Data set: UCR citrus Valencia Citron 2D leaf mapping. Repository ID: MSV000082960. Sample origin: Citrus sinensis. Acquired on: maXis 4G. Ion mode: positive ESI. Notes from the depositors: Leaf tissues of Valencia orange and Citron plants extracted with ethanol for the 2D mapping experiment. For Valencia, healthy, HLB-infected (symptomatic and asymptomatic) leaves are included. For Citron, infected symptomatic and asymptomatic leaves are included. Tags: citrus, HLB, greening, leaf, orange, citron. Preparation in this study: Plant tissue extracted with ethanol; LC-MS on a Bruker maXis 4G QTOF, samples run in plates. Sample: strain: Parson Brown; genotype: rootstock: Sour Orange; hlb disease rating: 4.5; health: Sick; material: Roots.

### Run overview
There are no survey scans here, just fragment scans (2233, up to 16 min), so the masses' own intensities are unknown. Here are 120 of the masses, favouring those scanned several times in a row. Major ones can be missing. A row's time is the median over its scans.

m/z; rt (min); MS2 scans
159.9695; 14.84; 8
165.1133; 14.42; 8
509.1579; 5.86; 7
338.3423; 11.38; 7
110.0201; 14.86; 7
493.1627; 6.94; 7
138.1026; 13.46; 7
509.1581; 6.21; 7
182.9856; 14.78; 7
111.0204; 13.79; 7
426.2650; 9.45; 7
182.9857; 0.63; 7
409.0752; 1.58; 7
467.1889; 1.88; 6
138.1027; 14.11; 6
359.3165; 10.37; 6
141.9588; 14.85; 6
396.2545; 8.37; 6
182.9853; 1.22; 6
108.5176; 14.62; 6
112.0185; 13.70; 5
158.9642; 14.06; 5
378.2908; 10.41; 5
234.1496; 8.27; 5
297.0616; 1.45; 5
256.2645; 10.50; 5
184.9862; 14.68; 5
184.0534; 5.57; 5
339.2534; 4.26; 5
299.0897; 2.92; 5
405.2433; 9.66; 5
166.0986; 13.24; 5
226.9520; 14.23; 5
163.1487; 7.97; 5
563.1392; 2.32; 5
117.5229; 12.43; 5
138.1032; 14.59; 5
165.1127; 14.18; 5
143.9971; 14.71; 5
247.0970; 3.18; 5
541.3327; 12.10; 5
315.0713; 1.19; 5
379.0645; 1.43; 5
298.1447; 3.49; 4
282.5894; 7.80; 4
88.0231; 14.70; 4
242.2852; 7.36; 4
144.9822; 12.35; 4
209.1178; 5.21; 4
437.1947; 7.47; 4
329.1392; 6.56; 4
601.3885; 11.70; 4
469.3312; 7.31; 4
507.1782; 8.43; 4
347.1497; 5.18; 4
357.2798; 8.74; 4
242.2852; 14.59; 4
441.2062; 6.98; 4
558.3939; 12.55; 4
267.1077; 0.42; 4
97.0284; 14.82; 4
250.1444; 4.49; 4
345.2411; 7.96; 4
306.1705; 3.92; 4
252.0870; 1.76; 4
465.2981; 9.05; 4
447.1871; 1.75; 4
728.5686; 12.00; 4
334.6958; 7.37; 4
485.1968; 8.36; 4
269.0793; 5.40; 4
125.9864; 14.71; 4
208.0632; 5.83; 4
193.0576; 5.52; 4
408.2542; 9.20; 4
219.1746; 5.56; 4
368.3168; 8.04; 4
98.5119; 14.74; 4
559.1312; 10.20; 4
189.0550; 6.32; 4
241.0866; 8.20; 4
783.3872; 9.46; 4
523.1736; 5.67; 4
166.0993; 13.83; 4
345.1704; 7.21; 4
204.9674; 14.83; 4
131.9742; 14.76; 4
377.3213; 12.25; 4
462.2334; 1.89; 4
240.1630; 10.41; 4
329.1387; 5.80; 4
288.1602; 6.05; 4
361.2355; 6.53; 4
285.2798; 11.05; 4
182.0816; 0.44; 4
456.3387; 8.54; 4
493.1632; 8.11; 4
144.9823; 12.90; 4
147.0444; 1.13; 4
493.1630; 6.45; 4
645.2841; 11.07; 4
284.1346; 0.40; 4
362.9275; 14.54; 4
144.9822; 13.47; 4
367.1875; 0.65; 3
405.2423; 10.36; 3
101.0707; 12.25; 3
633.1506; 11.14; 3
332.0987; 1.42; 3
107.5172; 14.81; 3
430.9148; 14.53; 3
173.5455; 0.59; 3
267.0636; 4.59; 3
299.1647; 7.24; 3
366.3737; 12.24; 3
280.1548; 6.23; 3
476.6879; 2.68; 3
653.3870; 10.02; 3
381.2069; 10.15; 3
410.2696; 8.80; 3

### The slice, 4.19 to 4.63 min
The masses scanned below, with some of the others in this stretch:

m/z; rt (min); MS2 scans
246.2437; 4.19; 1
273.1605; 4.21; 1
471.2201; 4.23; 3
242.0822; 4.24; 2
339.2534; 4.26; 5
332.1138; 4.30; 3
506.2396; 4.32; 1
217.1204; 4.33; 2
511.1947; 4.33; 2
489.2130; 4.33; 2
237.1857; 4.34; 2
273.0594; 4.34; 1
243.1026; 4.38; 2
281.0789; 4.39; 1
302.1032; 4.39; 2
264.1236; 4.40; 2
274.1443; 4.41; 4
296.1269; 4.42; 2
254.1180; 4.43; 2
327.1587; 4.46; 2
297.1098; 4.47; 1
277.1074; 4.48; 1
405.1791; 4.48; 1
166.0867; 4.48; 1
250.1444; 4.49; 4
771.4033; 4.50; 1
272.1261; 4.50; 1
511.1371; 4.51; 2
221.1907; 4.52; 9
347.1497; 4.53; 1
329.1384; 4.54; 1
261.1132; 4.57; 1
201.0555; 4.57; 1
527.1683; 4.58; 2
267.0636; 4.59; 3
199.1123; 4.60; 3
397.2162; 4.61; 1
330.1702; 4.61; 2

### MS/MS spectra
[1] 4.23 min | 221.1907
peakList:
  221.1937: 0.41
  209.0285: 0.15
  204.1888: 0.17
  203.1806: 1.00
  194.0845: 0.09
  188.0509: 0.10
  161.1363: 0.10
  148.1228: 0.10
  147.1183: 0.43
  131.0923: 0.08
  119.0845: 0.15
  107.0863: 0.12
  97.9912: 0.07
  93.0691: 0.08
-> The ion is C15H25O+. Confidence 0.99.
Annotated peaks:
- 93.0691 C7H9+
- 107.0863 C8H11+
- 119.0845 C9H11+
- 147.1183 C11H15+ (C4H10O lost)
- 203.1806 C15H23+ (H2O lost)

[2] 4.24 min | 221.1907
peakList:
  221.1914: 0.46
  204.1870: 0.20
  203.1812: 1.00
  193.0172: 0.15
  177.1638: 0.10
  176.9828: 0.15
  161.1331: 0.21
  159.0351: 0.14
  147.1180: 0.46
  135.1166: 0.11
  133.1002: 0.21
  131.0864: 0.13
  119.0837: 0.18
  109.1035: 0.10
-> The ion is C15H25O+. Confidence 0.99.
Annotated peaks:
- 133.1002 C10H13+ (C5H12O lost)
- 135.1166 C10H15+ (C5H10O lost)
- 147.1180 C11H15+ (C4H10O lost)
- 161.1331 C12H17+ (C3H8O lost)
- 177.1638 C13H21+ (C2H4O lost)
- 203.1812 C15H23+ (H2O lost)
- 221.1914 C15H25O+ precursor

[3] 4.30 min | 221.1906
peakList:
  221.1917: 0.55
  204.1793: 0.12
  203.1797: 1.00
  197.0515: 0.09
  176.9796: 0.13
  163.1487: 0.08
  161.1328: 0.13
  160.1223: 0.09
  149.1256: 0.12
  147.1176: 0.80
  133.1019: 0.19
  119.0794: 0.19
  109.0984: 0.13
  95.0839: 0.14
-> The ion is C15H25O+. Confidence 1.00.
Structure candidates for C15H24O [M+H]+, most likely first:
- b-Caryophyllene oxide, C=C1CCC2OC2(C)CCC2C1CC2(C)C 7%
- C=C1CCC2C13CC(O)C(C)C(C3)C2(C)C 4%
- Longipinocarveol, trans-, C=C1C(O)CC2CC13C(C)(C)CCCC23C 3%
- Salvial-4(14)-en-1-one, C=C1CCC(=O)C2(C)CCC(C(C)C)C2C1 3%
- C=C1C2CCC3(C(C)CCC3C2(C)C)C1O 3%
- none of these 80%
Annotated peaks:
- 133.1019 C10H13+ (C5H12O lost)
- 147.1176 C11H15+ (C4H10O lost)
- 161.1328 C12H17+ (C3H8O lost)
- 163.1487 C12H19+ (C3H6O lost)
- 203.1797 C15H23+ (H2O lost)
- 221.1917 C15H25O+ precursor

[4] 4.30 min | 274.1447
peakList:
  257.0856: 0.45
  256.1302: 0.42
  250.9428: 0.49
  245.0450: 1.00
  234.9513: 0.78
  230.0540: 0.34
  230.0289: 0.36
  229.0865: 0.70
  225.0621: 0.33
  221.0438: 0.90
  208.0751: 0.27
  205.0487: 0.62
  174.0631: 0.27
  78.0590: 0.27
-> The ion is C16H20NO3+. This scan alone may not settle the call. Some main peaks are unassigned, so the spectrum may be mixed.

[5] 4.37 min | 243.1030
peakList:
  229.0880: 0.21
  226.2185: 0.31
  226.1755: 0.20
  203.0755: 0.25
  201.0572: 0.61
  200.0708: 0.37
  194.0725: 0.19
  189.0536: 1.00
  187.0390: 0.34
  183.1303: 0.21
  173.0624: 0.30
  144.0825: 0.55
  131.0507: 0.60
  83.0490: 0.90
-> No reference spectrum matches. No confident formula. Neutral losses: C3H6 to 201.0572.

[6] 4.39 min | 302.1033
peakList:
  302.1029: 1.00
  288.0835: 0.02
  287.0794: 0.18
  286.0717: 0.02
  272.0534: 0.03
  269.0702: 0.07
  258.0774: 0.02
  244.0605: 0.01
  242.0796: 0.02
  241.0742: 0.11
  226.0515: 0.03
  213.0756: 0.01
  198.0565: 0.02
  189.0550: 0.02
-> Level 3: related to the [M+H]+ ion of 2-hydroxy-1,3-dimethoxy-10-methylacridin-9-one, COc1cc2c(c(OC)c1O)c(=O)c1ccccc1n2C, with +O (+15.9949 Da). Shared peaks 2, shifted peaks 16. Likely C16H15NO5, observed as [M+H]+. The formula is firmer than the structure.
Annotated peaks:
- 198.0565 C12H8NO2+
- 213.0756 C10H13O5+ (C6H3N lost)
- 226.0515 C13H8NO3+ (C3H8O2 lost)
- 244.0605 C13H10NO4+ (C3H6O lost)
- 258.0774 C14H12NO4+ (C2H4O lost)
- 286.0717 C15H12NO5+ (CH4 lost)
- 302.1029 C16H16NO5+ precursor

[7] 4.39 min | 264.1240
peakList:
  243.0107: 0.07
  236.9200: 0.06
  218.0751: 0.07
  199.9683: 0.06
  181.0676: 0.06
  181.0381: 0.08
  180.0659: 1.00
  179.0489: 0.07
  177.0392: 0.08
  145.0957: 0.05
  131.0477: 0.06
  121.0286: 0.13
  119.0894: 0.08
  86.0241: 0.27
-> Ion formula probably C14H18NO4+. Confidence 0.60.
Annotated peaks:
- 86.0241 C3H4NO2+
- 121.0286 C7H5O2+
- 179.0489 C13H7O+
- 180.0659 C9H10NO3+ (C5H8O lost)

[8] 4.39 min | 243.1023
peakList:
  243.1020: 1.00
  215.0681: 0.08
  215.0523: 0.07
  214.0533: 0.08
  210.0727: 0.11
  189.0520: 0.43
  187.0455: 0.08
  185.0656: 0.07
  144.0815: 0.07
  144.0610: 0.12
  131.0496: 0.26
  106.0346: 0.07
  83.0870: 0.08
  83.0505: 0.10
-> Ion formula probably C15H15O3+.

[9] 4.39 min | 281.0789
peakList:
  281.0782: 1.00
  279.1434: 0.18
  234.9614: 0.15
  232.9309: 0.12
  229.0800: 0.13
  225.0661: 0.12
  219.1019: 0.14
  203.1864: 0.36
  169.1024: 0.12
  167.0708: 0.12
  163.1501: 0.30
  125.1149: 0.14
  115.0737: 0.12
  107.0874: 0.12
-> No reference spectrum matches. No confident formula. By mass alone: 169.1024 C13H13+.

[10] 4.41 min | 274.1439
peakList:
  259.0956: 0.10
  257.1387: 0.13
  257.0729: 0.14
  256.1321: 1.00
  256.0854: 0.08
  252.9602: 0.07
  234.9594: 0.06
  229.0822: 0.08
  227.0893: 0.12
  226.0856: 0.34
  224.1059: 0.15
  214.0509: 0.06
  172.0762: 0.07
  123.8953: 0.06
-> Likely formula C16H19NO3 ([M+H]+, ion C16H20NO3+). Confidence 0.84.
Annotated peaks:
- 172.0762 C11H10NO+
- 224.1059 C15H14NO+
- 226.0856 C14H12NO2+
- 256.1321 C16H18NO2+ (H2O lost)

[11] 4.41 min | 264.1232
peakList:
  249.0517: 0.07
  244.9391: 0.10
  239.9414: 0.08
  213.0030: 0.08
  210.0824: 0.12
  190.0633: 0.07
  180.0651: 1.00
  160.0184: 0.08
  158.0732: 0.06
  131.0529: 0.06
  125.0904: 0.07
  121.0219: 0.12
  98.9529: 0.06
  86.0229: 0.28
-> Ion formula probably C14H18NO4+. Confidence 0.63.
Annotated peaks:
- 86.0229 C3H4NO2+
- 180.0651 C9H10NO3+ (C5H8O lost)

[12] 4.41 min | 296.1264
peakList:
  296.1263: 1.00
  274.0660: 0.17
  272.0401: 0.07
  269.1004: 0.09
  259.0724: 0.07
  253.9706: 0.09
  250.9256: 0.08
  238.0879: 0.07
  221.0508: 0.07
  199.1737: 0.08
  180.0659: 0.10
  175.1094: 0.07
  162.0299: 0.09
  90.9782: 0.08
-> Ion formula probably C16H19NNaO3+. This ion alone may not settle the call.

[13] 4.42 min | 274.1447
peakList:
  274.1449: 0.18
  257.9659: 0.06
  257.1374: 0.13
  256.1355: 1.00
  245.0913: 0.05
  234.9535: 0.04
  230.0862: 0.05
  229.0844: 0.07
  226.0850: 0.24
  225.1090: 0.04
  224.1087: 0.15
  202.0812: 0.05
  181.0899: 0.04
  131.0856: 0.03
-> Likely formula C16H19NO3 ([M+H]+, ion C16H20NO3+). This scan alone may not settle the call. Confidence 0.76.
Annotated peaks:
- 224.1087 C15H14NO+
- 226.0850 C14H12NO2+
- 256.1355 C16H18NO2+ (H2O lost)
- 274.1449 C16H20NO3+ precursor

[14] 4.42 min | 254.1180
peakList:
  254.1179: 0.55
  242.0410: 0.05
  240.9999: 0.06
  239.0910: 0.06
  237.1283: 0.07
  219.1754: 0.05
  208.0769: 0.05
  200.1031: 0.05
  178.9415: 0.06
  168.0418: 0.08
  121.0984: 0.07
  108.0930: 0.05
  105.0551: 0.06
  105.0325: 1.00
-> Ion formula probably C16H16NO2+. Confidence 0.64.
Annotated peaks:
- 105.0325 C7H5O+
- 208.0769 C14H10NO+ (C2H6O lost)
- 254.1179 C16H16NO2+ precursor

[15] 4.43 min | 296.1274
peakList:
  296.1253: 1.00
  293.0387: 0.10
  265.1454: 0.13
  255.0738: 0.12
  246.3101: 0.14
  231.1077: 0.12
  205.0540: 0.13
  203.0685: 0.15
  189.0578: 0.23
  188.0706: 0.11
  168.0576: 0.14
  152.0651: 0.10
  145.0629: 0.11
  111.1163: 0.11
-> Ion formula probably C16H19NNaO3+. This ion alone may not settle the call.

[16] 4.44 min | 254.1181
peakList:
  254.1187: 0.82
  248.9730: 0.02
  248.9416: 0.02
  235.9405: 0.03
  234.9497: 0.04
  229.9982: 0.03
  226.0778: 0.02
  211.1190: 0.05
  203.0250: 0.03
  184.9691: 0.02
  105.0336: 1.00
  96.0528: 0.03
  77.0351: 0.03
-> The ion is C16H16NO2+. This scan alone may not settle the call. Confidence 0.97.
Annotated peaks:
- 105.0336 C7H5O+
- 254.1187 C16H16NO2+ precursor

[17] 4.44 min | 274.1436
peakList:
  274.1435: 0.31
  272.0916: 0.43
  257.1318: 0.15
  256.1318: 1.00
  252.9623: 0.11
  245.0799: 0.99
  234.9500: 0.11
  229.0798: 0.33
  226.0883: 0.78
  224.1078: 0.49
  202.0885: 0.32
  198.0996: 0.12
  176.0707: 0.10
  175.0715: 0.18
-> Likely formula C16H19NO3 ([M+H]+, ion C16H20NO3+). Confidence 0.90.
Annotated peaks:
- 176.0707 C10H10NO2+ (C6H10O lost)
- 202.0885 C12H12NO2+ (C4H8O lost)
- 224.1078 C15H14NO+
- 226.0883 C14H12NO2+
- 256.1318 C16H18NO2+ (H2O lost)
- 274.1435 C16H20NO3+ precursor

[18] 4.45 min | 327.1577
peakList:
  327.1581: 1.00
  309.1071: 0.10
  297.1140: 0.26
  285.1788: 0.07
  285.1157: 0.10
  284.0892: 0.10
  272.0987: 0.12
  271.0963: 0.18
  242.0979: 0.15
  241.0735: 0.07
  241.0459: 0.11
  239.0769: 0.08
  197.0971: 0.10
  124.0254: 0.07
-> The ion is C20H23O4+. This scan alone may not settle the call.

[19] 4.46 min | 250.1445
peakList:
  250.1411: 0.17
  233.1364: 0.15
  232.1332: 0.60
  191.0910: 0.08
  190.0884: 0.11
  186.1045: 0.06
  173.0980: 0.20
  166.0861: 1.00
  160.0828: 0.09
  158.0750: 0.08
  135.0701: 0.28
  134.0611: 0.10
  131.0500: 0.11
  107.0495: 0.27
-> The ion is C14H20NO3+. Confidence 1.00.
Annotated peaks:
- 107.0495 C7H7O+
- 131.0500 C9H7O+
- 134.0611 C8H8NO+
- 166.0861 C9H12NO2+ (C5H8O lost)
- 173.0980 C12H13O+ (C2H7NO2 lost)
- 190.0884 C11H12NO2+ (C3H8O lost)
- 232.1332 C14H18NO2+ (H2O lost)

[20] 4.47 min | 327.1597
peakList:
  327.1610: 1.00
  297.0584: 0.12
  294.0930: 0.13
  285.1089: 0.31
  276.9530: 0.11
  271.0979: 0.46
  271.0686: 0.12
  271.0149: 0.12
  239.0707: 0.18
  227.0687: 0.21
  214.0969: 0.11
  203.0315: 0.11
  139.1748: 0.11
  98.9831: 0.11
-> Ion formula probably C20H23O4+.

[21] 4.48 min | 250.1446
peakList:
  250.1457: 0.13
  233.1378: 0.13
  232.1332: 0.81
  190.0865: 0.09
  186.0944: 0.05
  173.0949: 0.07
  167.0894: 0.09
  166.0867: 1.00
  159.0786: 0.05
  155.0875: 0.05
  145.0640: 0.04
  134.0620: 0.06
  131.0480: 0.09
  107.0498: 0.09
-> The ion is C14H20NO3+. Confidence 1.00.
Annotated peaks:
- 107.0498 C7H7O+
- 155.0875 C12H11+
- 166.0867 C9H12NO2+ (C5H8O lost)
- 190.0865 C11H12NO2+ (C3H8O lost)
- 232.1332 C14H18NO2+ (H2O lost)
- 250.1457 C14H20NO3+ precursor

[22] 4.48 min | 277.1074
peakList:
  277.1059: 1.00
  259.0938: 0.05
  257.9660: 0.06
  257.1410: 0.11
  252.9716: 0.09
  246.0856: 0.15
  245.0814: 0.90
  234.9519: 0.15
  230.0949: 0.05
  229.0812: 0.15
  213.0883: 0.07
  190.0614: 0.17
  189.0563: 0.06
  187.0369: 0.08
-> Likely formula C15H16O5 ([M+H]+, ion C15H17O5+). Confidence 0.78.
Annotated peaks:
- 189.0563 C11H9O3+ (C4H8O2 lost)
- 245.0814 C14H13O4+ (CH4O lost)

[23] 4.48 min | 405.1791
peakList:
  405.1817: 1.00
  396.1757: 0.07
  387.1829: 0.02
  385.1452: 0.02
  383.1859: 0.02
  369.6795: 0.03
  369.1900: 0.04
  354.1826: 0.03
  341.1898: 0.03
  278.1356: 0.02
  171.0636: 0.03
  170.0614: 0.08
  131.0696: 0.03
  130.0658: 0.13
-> Ion formula probably C24H25N2O4+. This scan alone may not settle the call.

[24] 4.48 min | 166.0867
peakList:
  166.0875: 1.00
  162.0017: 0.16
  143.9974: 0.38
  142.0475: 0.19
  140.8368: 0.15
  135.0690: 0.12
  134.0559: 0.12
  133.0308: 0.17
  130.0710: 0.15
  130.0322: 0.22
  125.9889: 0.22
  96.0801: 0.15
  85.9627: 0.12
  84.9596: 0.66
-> Ion formula probably C9H12NO2+. Some main peaks are unassigned, so the spectrum may be mixed.

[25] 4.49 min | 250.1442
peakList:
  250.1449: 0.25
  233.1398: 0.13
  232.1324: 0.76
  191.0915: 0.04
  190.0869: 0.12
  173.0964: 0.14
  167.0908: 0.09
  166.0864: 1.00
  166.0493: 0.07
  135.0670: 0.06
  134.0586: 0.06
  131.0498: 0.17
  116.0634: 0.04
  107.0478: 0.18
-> The ion is C14H20NO3+. Confidence 1.00.
Annotated peaks:
- 131.0498 C9H7O+
- 166.0493 C8H8NO3+ (C6H12 lost)
- 166.0864 C9H12NO2+ (C5H8O lost)
- 173.0964 C12H13O+ (C2H7NO2 lost)
- 190.0869 C11H12NO2+ (C3H8O lost)
- 232.1324 C14H18NO2+ (H2O lost)
- 250.1449 C14H20NO3+ precursor

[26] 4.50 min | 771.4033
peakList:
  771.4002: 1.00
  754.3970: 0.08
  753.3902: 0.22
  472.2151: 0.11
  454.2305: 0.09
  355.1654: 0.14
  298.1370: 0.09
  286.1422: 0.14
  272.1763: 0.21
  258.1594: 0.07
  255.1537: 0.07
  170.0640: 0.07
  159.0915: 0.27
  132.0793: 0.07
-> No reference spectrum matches. No confident formula. Neutral losses: H2O to 753.3902.

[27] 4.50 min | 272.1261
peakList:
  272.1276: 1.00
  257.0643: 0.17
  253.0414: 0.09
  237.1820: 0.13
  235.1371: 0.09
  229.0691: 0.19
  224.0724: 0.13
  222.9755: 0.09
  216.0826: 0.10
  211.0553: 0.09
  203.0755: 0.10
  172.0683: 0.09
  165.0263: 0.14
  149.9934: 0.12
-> Ion formula probably C14H19NNaO3+. This ion alone may not settle the call.

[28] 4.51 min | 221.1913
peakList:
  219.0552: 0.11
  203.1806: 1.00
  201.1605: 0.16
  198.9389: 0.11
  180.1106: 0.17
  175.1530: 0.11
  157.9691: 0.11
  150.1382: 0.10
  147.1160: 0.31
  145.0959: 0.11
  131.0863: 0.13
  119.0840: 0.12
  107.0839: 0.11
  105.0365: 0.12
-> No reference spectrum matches. Tentative formulas, best first: C15H25O+ 0.48. Neutral losses: H2O to 203.1806.

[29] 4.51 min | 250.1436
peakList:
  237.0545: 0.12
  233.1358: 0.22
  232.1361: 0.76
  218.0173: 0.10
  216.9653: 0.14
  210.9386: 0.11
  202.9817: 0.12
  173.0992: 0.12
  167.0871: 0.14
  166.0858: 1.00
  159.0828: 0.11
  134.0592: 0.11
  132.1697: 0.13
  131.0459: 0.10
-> Ion formula probably C14H20NO3+. Confidence 0.88.
Annotated peaks:
- 134.0592 C8H8NO+
- 166.0858 C9H12NO2+ (C5H8O lost)
- 232.1361 C14H18NO2+ (H2O lost)

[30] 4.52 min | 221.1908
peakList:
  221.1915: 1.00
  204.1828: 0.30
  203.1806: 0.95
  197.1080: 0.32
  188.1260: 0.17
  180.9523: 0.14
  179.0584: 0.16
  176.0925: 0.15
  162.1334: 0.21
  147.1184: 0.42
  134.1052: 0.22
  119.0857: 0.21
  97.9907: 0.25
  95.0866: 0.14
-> The ion is C15H25O+.

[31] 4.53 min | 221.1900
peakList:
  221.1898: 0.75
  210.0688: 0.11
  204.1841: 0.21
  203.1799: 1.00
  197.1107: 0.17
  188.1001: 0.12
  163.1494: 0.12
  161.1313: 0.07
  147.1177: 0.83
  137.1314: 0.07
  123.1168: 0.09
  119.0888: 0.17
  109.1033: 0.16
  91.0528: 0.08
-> The ion is C15H25O+. Confidence 1.00.
Structure candidates for C15H24O [M+H]+, most likely first:
- b-Caryophyllene oxide, C=C1CCC2OC2(C)CCC2C1CC2(C)C 7%
- 1,4,4,8-tetramethyl-12-oxatricyclo[7.2.1.02,5]dodec-7-ene, CC1=CCC2C(CC2(C)C)C2(C)CCC1O2 4%
- none of these 89%
Annotated peaks:
- 123.1168 C9H15+ (C6H10O lost)
- 147.1177 C11H15+ (C4H10O lost)
- 163.1494 C12H19+ (C3H6O lost)
- 203.1799 C15H23+ (H2O lost)
- 221.1898 C15H25O+ precursor

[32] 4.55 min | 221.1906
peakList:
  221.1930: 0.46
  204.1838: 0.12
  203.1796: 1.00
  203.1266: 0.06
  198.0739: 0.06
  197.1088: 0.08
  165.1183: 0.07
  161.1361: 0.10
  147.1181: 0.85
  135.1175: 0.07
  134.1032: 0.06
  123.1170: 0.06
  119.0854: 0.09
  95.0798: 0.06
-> Likely formula C15H24O ([M+H]+, ion C15H25O+). Confidence 0.80.
Annotated peaks:
- 119.0854 C9H11+
- 123.1170 C9H15+ (C6H10O lost)
- 135.1175 C10H15+ (C5H10O lost)
- 147.1181 C11H15+ (C4H10O lost)
- 203.1796 C15H23+ (H2O lost)
- 221.1930 C15H25O+ precursor

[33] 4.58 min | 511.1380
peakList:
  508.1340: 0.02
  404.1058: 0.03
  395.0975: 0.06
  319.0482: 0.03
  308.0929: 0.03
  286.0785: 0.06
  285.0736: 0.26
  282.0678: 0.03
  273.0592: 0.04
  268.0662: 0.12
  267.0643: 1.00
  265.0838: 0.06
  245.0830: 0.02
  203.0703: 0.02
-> Ion formula probably C28H24NaO8+. Confidence 0.67.
Annotated peaks:
- 265.0838 C15H14NaO3+
- 285.0736 C14H14NaO5+

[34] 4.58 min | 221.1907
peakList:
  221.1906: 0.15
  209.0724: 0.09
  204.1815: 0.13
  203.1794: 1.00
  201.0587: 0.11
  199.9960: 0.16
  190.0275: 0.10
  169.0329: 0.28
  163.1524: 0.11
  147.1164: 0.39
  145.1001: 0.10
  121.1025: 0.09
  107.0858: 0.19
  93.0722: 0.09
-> The ion is C15H25O+. Confidence 0.99.
Structure candidates for C15H24O [M+H]+, most likely first:
- b-Caryophyllene oxide, C=C1CCC2OC2(C)CCC2C1CC2(C)C 7%
- Cyperol, C=C(C)C1CCC2(C)CCC(O)C(C)=C2C1 4%
- Nootkatol, C=C(C)C1CCC2=CC(O)CC(C)C2(C)C1 3%
- none of these 86%
Annotated peaks:
- 107.0858 C8H11+
- 121.1025 C9H13+
- 147.1164 C11H15+ (C4H10O lost)
- 203.1794 C15H23+ (H2O lost)
- 221.1906 C15H25O+ precursor

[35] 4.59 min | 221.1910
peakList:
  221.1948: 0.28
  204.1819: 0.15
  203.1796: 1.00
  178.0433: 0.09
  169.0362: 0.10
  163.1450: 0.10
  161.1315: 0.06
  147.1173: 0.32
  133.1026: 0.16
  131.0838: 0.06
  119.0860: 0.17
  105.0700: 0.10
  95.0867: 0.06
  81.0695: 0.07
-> The ion is C15H25O+. Confidence 0.99.
Annotated peaks:
- 81.0695 C6H9+
- 95.0867 C7H11+
- 105.0700 C8H9+
- 119.0860 C9H11+
- 133.1026 C10H13+ (C5H12O lost)
- 147.1173 C11H15+ (C4H10O lost)
- 161.1315 C12H17+ (C3H8O lost)
- 203.1796 C15H23+ (H2O lost)

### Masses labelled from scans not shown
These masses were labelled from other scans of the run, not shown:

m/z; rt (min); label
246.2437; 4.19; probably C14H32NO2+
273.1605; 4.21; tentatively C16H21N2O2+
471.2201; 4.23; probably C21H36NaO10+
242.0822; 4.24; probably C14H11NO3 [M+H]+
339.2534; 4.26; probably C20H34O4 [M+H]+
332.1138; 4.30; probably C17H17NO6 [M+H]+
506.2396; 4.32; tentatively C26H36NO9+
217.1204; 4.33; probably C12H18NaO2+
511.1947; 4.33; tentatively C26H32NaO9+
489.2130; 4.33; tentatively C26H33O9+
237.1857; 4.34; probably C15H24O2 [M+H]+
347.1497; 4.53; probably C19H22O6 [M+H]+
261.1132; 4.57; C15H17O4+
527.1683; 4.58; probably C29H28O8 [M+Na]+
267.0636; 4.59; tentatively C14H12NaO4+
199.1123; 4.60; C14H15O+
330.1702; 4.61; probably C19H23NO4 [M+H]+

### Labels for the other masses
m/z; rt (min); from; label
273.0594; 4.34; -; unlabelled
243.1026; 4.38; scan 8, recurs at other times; tentatively C15H15O3+ (perhaps background, or a peak's tail)
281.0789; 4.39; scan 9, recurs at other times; unlabelled (perhaps background, or a peak's tail)
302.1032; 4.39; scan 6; probably C16H15NO5 [M+H]+
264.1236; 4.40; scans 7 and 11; tentatively C14H18NO4+
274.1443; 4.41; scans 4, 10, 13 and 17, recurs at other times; probably C16H19NO3 [M+H]+ (perhaps background, or a peak's tail)
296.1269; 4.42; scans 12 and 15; tentatively C16H19NNaO3+
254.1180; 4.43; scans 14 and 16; tentatively C16H16NO2+
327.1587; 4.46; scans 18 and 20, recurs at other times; probably C20H23O4+ (perhaps background, or a peak's tail)
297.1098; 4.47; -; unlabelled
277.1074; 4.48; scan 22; probably C15H16O5 [M+H]+
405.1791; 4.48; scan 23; tentatively C24H25N2O4+
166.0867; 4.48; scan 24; tentatively C9H12NO2+ (the spectrum may be mixed)
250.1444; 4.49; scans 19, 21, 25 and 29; C14H20NO3+
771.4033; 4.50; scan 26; unlabelled
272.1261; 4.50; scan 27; tentatively C14H19NNaO3+
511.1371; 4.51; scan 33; tentatively C28H24NaO8+
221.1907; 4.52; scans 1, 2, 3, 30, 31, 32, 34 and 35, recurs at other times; probably C15H24O [M+H]+ (perhaps background, or a peak's tail)
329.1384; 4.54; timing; probably [M+H-H2O]+ of the molecule that gives 347.1497 (C19H22O6)
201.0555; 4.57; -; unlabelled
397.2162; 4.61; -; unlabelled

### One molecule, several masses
- At 4.53 min, 2 masses probably come from one molecule, C19H22O6: 347.1497 [M+H]+ and 329.1384 [M+H-H2O]+.